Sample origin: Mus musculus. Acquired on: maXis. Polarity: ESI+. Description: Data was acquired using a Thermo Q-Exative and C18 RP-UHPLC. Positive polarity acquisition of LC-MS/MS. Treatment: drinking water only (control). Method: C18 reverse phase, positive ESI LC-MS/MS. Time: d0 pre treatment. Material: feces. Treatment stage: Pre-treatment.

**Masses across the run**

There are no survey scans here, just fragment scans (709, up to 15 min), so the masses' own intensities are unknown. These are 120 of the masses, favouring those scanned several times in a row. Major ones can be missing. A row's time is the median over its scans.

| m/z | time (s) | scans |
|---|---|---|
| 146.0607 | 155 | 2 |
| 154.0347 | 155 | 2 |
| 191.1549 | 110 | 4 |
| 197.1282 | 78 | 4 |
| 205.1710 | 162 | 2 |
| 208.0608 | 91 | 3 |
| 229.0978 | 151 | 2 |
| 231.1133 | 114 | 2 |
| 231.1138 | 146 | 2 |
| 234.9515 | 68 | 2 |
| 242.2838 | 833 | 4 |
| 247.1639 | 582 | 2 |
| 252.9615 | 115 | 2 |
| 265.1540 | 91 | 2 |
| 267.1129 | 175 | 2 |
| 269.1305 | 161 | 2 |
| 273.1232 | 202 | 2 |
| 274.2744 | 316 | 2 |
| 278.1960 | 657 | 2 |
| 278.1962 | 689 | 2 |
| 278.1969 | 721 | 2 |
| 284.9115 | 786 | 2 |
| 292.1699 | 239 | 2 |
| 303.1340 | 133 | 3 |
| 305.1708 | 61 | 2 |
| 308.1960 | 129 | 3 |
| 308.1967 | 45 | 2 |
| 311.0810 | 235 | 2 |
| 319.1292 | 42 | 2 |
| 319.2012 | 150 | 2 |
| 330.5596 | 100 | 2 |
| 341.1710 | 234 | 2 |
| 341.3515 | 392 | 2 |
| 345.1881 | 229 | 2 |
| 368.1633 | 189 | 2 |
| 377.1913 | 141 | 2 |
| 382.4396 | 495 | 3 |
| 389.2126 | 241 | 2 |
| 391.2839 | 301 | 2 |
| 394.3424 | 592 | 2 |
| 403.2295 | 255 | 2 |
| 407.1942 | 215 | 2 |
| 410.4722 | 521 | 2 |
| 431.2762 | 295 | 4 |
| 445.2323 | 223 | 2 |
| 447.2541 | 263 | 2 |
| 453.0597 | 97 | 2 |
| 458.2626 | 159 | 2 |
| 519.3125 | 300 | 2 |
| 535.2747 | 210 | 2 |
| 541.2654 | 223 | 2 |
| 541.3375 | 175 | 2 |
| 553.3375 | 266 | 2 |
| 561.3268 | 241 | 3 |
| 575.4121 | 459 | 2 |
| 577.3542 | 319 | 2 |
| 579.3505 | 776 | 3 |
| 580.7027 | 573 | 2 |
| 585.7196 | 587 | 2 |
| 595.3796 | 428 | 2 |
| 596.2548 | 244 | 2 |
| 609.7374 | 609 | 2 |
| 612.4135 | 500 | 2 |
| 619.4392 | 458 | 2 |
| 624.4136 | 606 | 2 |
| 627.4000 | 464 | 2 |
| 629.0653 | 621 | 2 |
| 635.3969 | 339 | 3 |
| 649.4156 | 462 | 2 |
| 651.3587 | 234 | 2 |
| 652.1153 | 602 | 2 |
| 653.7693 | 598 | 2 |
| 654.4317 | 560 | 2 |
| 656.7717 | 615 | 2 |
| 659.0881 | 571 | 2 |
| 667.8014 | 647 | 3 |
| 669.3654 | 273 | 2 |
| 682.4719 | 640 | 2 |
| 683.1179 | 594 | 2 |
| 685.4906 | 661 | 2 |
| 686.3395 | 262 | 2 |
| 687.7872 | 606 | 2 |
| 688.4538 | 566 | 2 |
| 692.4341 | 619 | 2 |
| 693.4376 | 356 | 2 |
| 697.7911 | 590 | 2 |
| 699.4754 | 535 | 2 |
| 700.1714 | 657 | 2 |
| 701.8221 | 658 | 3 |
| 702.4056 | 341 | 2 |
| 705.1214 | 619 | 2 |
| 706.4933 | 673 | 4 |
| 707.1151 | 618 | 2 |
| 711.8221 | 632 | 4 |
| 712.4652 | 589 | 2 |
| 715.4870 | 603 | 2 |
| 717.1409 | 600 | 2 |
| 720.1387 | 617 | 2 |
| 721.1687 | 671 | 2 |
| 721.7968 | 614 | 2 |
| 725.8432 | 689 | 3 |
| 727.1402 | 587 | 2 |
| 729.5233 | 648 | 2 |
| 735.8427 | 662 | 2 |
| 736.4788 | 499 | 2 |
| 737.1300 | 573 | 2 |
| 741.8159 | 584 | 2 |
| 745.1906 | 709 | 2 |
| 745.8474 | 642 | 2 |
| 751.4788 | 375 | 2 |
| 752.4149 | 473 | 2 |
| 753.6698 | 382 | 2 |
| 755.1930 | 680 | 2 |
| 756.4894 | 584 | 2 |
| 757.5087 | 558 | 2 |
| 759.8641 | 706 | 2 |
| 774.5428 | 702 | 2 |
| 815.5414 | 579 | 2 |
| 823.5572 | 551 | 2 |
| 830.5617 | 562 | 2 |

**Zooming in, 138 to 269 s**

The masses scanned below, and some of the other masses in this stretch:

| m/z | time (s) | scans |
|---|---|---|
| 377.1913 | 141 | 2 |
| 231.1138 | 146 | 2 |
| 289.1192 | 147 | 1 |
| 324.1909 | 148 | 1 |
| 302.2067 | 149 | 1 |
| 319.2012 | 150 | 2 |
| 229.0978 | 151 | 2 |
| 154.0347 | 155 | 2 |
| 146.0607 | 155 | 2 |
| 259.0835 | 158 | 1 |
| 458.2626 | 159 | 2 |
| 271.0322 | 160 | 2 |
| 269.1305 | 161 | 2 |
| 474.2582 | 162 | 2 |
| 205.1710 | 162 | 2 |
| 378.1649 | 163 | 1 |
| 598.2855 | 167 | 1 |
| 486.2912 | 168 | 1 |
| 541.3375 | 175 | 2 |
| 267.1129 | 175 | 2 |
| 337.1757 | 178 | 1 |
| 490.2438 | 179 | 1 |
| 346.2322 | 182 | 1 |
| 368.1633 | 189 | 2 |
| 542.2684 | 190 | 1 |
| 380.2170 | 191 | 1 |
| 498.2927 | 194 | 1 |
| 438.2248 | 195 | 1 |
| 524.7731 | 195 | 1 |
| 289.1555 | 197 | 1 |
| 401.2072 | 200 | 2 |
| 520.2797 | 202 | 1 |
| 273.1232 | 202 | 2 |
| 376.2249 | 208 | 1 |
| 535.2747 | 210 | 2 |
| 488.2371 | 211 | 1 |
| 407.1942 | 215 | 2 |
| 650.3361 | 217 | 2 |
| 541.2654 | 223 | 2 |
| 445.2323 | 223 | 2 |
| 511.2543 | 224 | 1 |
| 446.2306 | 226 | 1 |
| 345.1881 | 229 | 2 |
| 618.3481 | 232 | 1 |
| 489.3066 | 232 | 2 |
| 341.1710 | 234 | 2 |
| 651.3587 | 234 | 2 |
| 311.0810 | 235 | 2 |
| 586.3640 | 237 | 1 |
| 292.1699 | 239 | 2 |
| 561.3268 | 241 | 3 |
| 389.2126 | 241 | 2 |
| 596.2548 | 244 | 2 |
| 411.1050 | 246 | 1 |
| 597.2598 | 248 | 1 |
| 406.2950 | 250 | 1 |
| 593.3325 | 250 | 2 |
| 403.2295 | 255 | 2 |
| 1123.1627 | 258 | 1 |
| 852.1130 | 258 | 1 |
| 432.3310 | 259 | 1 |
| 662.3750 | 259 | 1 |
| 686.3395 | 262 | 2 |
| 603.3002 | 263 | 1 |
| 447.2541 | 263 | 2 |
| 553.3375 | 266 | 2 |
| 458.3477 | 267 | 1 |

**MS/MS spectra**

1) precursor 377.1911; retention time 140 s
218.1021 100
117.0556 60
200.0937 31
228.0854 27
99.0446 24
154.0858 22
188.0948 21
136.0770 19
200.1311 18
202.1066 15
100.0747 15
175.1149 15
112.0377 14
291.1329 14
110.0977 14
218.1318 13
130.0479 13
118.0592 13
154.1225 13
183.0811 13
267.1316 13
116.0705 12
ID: By mass alone: 117.0556 C5H9O3+, 116.0705 C5H10NO2+, 99.0446 C5H7O2+.

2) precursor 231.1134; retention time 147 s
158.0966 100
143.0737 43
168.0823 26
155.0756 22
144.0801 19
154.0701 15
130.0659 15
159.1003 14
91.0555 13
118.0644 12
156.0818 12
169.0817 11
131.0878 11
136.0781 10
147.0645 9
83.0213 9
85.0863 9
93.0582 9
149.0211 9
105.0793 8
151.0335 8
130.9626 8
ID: Likely formula C13H14N2O2 ([M+H]+, ion C13H15N2O2+). Confidence 0.78.
Assigned peaks: 158.0966 C11H12N+ (loss of C2H3NO2); 156.0818 C11H10N+ (loss of C2H5NO2); 143.0737 C10H9N+•; 130.0659 C9H8N+
Structure candidates for C13H14N2O2 [M+H]+, most likely first: Tetrahydroharman-3-carboxylic acid, CC1NC(C(=O)O)Cc2c1[nH]c1ccccc21: 23%; other: 77%

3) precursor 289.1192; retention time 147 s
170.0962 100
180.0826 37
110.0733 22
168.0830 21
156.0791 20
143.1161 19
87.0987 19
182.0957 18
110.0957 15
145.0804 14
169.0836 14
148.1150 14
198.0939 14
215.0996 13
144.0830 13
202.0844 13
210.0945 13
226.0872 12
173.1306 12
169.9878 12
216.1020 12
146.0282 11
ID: Best ion formula, uncertain: C15H17N2O4+. Much of the strong signal is not assigned to this ion.

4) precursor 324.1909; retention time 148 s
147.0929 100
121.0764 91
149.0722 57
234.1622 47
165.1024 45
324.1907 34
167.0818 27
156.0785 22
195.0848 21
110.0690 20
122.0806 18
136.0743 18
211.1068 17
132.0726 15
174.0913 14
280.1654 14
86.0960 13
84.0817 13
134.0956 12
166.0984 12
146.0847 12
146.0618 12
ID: Likely formula C16H25N3O4 ([M+H]+, ion C16H26N3O4+). This scan alone may not settle the call. Confidence 0.72.
Assigned peaks: 324.1907 C16H26N3O4+ precursor; 280.1654 C14H22N3O3+ (loss of C2H4O); 234.1622 C15H22O2+•; 174.0913 C11H12NO+; 167.0818 C8H11N2O2+; 166.0984 C8H12N3O+; 165.1024 C9H13N2O+; 149.0722 C8H9N2O+; 147.0929 C9H11N2+; 146.0847 C9H10N2+•; 121.0764 C7H9N2+; 86.0960 C5H12N+; 84.0817 C5H10N+

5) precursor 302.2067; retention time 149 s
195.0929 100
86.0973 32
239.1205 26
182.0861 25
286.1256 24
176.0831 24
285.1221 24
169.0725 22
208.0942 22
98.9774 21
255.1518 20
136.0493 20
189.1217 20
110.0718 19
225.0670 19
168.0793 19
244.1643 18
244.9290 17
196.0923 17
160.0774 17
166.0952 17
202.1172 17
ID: By mass alone: 110.0718 C5H8N3+, 86.0973 C5H12N+. Commonly read as 110.0718 (histidine immonium), 86.0973 (leucine or isoleucine immonium), though other structures fit.

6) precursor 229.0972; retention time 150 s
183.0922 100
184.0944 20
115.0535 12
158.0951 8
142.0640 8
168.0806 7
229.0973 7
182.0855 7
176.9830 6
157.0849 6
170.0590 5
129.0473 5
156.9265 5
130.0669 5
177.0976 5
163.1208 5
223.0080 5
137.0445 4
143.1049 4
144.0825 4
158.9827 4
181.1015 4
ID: Likely formula C13H12N2O2 ([M+H]+, ion C13H13N2O2+). Confidence 0.80.
Assigned peaks: 229.0973 C13H13N2O2+ precursor; 183.0922 C12H11N2+ (loss of CH2O2); 168.0806 C12H10N+ (loss of CH3NO2)

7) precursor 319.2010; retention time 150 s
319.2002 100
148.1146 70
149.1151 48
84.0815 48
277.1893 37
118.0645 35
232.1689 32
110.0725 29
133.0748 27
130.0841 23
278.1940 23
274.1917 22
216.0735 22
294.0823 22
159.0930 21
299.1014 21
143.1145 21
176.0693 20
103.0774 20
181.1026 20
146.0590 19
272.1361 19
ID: By mass alone: 84.0815 C5H10N+. Commonly read as 84.0815 (lysine or pipecolate immonium), though other structures fit.

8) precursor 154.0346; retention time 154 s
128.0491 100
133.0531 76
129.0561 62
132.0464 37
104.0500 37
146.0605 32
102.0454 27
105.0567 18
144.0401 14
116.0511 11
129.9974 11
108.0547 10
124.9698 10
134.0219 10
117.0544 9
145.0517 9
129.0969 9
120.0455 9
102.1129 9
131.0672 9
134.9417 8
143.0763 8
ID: By mass alone: 104.0500 C7H6N+.

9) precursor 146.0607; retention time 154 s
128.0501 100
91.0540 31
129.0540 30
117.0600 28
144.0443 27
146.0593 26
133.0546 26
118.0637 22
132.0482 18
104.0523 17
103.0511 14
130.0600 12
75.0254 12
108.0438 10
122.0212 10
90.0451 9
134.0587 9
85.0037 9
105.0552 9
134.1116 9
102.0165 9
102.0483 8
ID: Best ion formula, uncertain: C9H8NO+. May be an in-source fragment.

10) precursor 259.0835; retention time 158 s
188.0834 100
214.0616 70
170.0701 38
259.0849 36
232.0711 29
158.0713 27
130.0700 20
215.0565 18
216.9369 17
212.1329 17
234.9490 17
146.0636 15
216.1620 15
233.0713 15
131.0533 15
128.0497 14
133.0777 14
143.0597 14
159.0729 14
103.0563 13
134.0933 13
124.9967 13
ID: Composition C12H11N4O3+; not identified further. This scan alone may not settle the call.

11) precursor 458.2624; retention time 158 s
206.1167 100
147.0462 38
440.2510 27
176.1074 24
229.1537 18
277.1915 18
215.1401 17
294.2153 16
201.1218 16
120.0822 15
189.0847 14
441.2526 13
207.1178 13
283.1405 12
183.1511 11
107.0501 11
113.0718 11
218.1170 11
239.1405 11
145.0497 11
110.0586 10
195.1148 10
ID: By mass alone: 113.0718 C5H9N2O+, 107.0501 C7H7O+.

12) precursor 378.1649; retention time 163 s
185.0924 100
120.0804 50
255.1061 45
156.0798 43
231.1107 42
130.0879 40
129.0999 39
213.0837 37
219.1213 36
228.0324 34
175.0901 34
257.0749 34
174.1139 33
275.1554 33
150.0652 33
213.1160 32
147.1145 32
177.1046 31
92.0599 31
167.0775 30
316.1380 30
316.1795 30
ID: Best ion formula, uncertain: C18H24N3O6+. This scan alone may not settle the call.

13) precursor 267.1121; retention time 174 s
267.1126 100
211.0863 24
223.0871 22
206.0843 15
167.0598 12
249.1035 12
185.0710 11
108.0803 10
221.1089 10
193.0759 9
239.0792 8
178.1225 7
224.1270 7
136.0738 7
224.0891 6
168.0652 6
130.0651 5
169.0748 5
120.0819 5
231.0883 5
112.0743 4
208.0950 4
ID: Likely formula C16H14N2O2 ([M+H]+, ion C16H15N2O2+). This scan alone may not settle the call. Confidence 0.81.
Assigned peaks: 267.1126 C16H15N2O2+ precursor; 249.1035 C16H13N2O+ (loss of H2O); 223.0871 C14H11N2O+ (loss of C2H4O); 221.1089 C15H13N2+ (loss of CH2O2); 211.0863 C13H11N2O+ (loss of C3H4O); 206.0843 C14H10N2+•; 193.0759 C13H9N2+ (loss of C3H6O2); 185.0710 C11H9N2O+ (loss of C5H6O); 130.0651 C9H8N+; 120.0819 C8H10N+; 108.0803 C7H10N+
Structure candidates for C16H14N2O2 [M+H]+, most likely first: Miroprofen, CC(C(=O)O)c1ccc(-c2cn3ccccc3n2)cc1: 29%; 1-(3-benzyl-1-hydroxypyrrolo[1,2-a]pyrazin-4-yl)ethanone, CC(=O)c1c(Cc2ccccc2)nc(O)c2cccn12: 9%; other: 62%

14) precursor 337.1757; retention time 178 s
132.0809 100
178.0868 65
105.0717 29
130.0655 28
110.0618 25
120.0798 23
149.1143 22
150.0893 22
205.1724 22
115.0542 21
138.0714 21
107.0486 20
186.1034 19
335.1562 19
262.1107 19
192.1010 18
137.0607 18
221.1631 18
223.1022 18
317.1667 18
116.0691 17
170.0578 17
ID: Best ion formula, uncertain: C17H25N2O5+.

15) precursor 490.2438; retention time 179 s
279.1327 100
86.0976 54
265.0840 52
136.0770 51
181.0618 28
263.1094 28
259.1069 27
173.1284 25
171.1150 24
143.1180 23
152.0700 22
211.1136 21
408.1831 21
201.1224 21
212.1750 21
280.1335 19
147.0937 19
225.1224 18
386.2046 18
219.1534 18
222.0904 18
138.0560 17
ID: By mass alone: 138.0560 C7H8NO2+.

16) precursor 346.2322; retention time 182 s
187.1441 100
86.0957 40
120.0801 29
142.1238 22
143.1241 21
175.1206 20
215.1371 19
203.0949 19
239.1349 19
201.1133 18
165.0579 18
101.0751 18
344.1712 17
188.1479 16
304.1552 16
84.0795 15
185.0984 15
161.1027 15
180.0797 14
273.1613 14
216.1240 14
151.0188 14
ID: Best ion formula, uncertain: C16H32N3O5+. This scan alone may not settle the call.

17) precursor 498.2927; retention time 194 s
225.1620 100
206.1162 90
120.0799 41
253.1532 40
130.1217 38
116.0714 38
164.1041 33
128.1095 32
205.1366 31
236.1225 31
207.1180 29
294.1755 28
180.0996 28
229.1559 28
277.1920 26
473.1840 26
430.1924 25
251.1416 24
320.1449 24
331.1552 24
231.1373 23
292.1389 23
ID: By mass alone: 116.0714 C5H10NO2+.

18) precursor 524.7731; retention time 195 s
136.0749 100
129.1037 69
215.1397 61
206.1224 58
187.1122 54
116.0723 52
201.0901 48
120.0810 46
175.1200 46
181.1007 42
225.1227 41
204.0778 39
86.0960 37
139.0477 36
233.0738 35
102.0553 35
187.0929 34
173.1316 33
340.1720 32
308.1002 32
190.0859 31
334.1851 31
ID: By mass alone: 120.0810 C8H10N+, 102.0553 C4H8NO2+, 86.0960 C5H12N+. Commonly read as 120.0810 (phenylalanine immonium), 86.0960 (leucine or isoleucine immonium), though other structures fit.

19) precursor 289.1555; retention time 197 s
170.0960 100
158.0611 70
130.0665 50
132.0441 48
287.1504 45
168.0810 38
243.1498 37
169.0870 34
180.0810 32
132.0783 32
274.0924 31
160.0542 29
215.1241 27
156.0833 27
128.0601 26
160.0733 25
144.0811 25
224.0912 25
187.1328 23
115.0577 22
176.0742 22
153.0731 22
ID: Best ion formula, uncertain: C16H21N2O3+.

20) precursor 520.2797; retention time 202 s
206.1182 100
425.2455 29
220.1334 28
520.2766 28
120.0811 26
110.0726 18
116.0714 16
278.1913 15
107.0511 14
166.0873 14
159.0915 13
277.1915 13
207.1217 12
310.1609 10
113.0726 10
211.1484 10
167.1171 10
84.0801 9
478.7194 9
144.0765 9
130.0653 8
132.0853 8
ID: By mass alone: 166.0873 C9H12NO2+, 159.0915 C10H11N2+, 144.0765 C5H10N3O2+, 130.0653 C9H8N+, 120.0811 C8H10N+, 116.0714 C5H10NO2+. Commonly read as 120.0811 (phenylalanine immonium), though other structures fit.

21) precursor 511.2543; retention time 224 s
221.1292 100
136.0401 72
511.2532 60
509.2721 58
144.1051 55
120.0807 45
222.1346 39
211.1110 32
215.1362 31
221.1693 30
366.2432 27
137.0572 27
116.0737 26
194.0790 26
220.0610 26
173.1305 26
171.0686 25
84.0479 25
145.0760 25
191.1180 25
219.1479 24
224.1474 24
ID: By mass alone: 145.0760 C9H9N2+, 120.0807 C8H10N+. Commonly read as 120.0807 (phenylalanine immonium), though other structures fit.

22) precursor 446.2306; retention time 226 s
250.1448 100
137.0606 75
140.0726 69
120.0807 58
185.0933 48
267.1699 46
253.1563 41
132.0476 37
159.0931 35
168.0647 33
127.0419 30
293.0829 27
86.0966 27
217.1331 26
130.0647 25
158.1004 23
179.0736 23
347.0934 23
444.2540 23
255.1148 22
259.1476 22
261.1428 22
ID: By mass alone: 137.0606 C8H9O2+, 120.0807 C8H10N+, 86.0966 C5H12N+. Commonly read as 120.0807 (phenylalanine immonium), 86.0966 (leucine or isoleucine immonium), though other structures fit.

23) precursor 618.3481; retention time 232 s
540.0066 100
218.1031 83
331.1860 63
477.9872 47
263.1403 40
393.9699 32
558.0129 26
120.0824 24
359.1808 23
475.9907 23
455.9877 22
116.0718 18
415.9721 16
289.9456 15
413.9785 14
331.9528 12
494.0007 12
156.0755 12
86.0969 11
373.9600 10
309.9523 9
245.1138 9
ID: By mass alone: 86.0969 C5H12N+.

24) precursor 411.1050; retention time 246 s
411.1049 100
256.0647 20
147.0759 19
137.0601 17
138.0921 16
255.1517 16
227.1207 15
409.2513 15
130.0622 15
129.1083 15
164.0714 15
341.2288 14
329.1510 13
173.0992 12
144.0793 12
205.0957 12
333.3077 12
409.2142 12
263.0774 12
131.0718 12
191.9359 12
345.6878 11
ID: Composition C20H20NaO8+; not identified further. This ion alone may not settle the call. Much of the strong signal is not assigned to this ion.

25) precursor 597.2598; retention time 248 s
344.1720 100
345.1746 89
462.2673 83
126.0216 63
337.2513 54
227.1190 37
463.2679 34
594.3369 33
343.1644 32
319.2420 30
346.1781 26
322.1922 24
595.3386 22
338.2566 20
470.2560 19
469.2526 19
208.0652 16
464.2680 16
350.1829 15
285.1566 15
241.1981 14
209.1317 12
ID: Tentatively 3-Sulfocholyltaurine, CC(CCC(=O)NCCS(=O)(=O)O)C1CCC2C3C(O)CC4CC(OS(=O)(=O)O)CCC4(C)C3CC(O)C12C or a related isomer (C26H45NO10S2, [M+H]+). Confidence 0.51. Class: Steroids and steroid derivatives. What was isolated is the M+1 isotope of that ion.

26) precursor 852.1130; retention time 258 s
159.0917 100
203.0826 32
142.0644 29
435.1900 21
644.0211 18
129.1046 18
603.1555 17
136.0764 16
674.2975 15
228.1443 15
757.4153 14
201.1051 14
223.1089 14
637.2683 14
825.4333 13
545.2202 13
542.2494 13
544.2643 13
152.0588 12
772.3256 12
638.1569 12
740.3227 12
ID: By mass alone: 159.0917 C10H11N2+, 136.0764 C8H10NO+. Commonly read as 159.0917 (tryptophan immonium), 136.0764 (tyrosine immonium), though other structures fit.

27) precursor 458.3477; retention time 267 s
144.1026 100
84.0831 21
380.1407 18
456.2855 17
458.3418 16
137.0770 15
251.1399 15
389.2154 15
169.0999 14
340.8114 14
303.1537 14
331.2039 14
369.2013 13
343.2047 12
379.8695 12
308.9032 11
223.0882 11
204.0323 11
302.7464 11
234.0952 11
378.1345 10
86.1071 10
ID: By mass alone: 144.1026 C7H14NO2+.

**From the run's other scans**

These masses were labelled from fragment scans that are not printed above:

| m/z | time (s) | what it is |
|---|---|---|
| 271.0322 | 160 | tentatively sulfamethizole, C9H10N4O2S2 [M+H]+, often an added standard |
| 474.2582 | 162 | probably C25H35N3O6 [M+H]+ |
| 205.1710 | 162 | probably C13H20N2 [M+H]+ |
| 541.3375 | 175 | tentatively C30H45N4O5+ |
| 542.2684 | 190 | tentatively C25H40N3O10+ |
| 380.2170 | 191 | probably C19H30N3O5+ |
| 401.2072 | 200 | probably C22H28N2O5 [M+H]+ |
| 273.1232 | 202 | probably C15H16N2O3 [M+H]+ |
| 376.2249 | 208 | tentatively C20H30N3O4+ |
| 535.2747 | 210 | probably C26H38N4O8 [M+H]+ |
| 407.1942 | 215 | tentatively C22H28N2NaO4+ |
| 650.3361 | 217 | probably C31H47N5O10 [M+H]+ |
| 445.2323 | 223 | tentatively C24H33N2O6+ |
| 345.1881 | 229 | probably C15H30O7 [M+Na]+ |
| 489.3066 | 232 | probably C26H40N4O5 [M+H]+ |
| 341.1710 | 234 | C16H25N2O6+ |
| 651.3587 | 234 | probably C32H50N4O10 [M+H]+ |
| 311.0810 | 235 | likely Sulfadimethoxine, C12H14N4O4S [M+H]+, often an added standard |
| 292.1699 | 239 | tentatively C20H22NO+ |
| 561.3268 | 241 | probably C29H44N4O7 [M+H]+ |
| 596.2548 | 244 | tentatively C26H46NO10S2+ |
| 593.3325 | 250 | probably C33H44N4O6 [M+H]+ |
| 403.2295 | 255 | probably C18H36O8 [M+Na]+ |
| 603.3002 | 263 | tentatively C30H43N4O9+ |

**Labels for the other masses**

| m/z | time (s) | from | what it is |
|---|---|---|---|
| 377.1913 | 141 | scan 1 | unknown |
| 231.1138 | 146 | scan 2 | probably C13H14N2O2 [M+H]+ |
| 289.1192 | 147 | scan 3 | tentatively C15H17N2O4+ (the spectrum may be mixed) |
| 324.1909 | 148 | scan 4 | probably C16H25N3O4 [M+H]+ |
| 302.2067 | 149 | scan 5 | unknown |
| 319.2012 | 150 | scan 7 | unknown |
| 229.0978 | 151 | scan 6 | probably C13H12N2O2 [M+H]+ |
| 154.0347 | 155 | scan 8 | unknown |
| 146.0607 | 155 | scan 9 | tentatively C9H8NO+ |
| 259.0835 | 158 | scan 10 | probably C12H11N4O3+ |
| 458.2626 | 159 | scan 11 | unknown |
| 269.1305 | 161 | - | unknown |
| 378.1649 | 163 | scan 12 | tentatively C18H24N3O6+ |
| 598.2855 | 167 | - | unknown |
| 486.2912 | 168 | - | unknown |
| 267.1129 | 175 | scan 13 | probably C16H14N2O2 [M+H]+ |
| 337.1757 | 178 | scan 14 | tentatively C17H25N2O5+ |
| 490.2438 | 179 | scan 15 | unknown |
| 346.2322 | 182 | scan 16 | tentatively C16H32N3O5+ |
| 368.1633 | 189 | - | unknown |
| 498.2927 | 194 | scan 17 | unknown |
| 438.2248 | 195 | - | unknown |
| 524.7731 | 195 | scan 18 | unknown |
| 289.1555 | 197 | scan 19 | tentatively C16H21N2O3+ |
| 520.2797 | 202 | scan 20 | unknown |
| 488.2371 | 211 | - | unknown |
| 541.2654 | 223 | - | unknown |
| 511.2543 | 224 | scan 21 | unknown |
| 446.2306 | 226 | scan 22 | unknown |
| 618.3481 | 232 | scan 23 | unknown |
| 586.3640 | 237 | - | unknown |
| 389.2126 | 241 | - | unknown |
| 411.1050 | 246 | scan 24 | probably C20H20NaO8+ (the spectrum may be mixed) |
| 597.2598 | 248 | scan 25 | perhaps an isotope peak of C26H46NO10S2+ |
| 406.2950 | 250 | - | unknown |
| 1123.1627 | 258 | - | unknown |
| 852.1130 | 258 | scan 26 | unknown |
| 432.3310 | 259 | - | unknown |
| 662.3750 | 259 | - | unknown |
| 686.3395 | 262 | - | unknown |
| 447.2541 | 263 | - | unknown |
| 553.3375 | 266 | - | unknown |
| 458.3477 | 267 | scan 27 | unknown |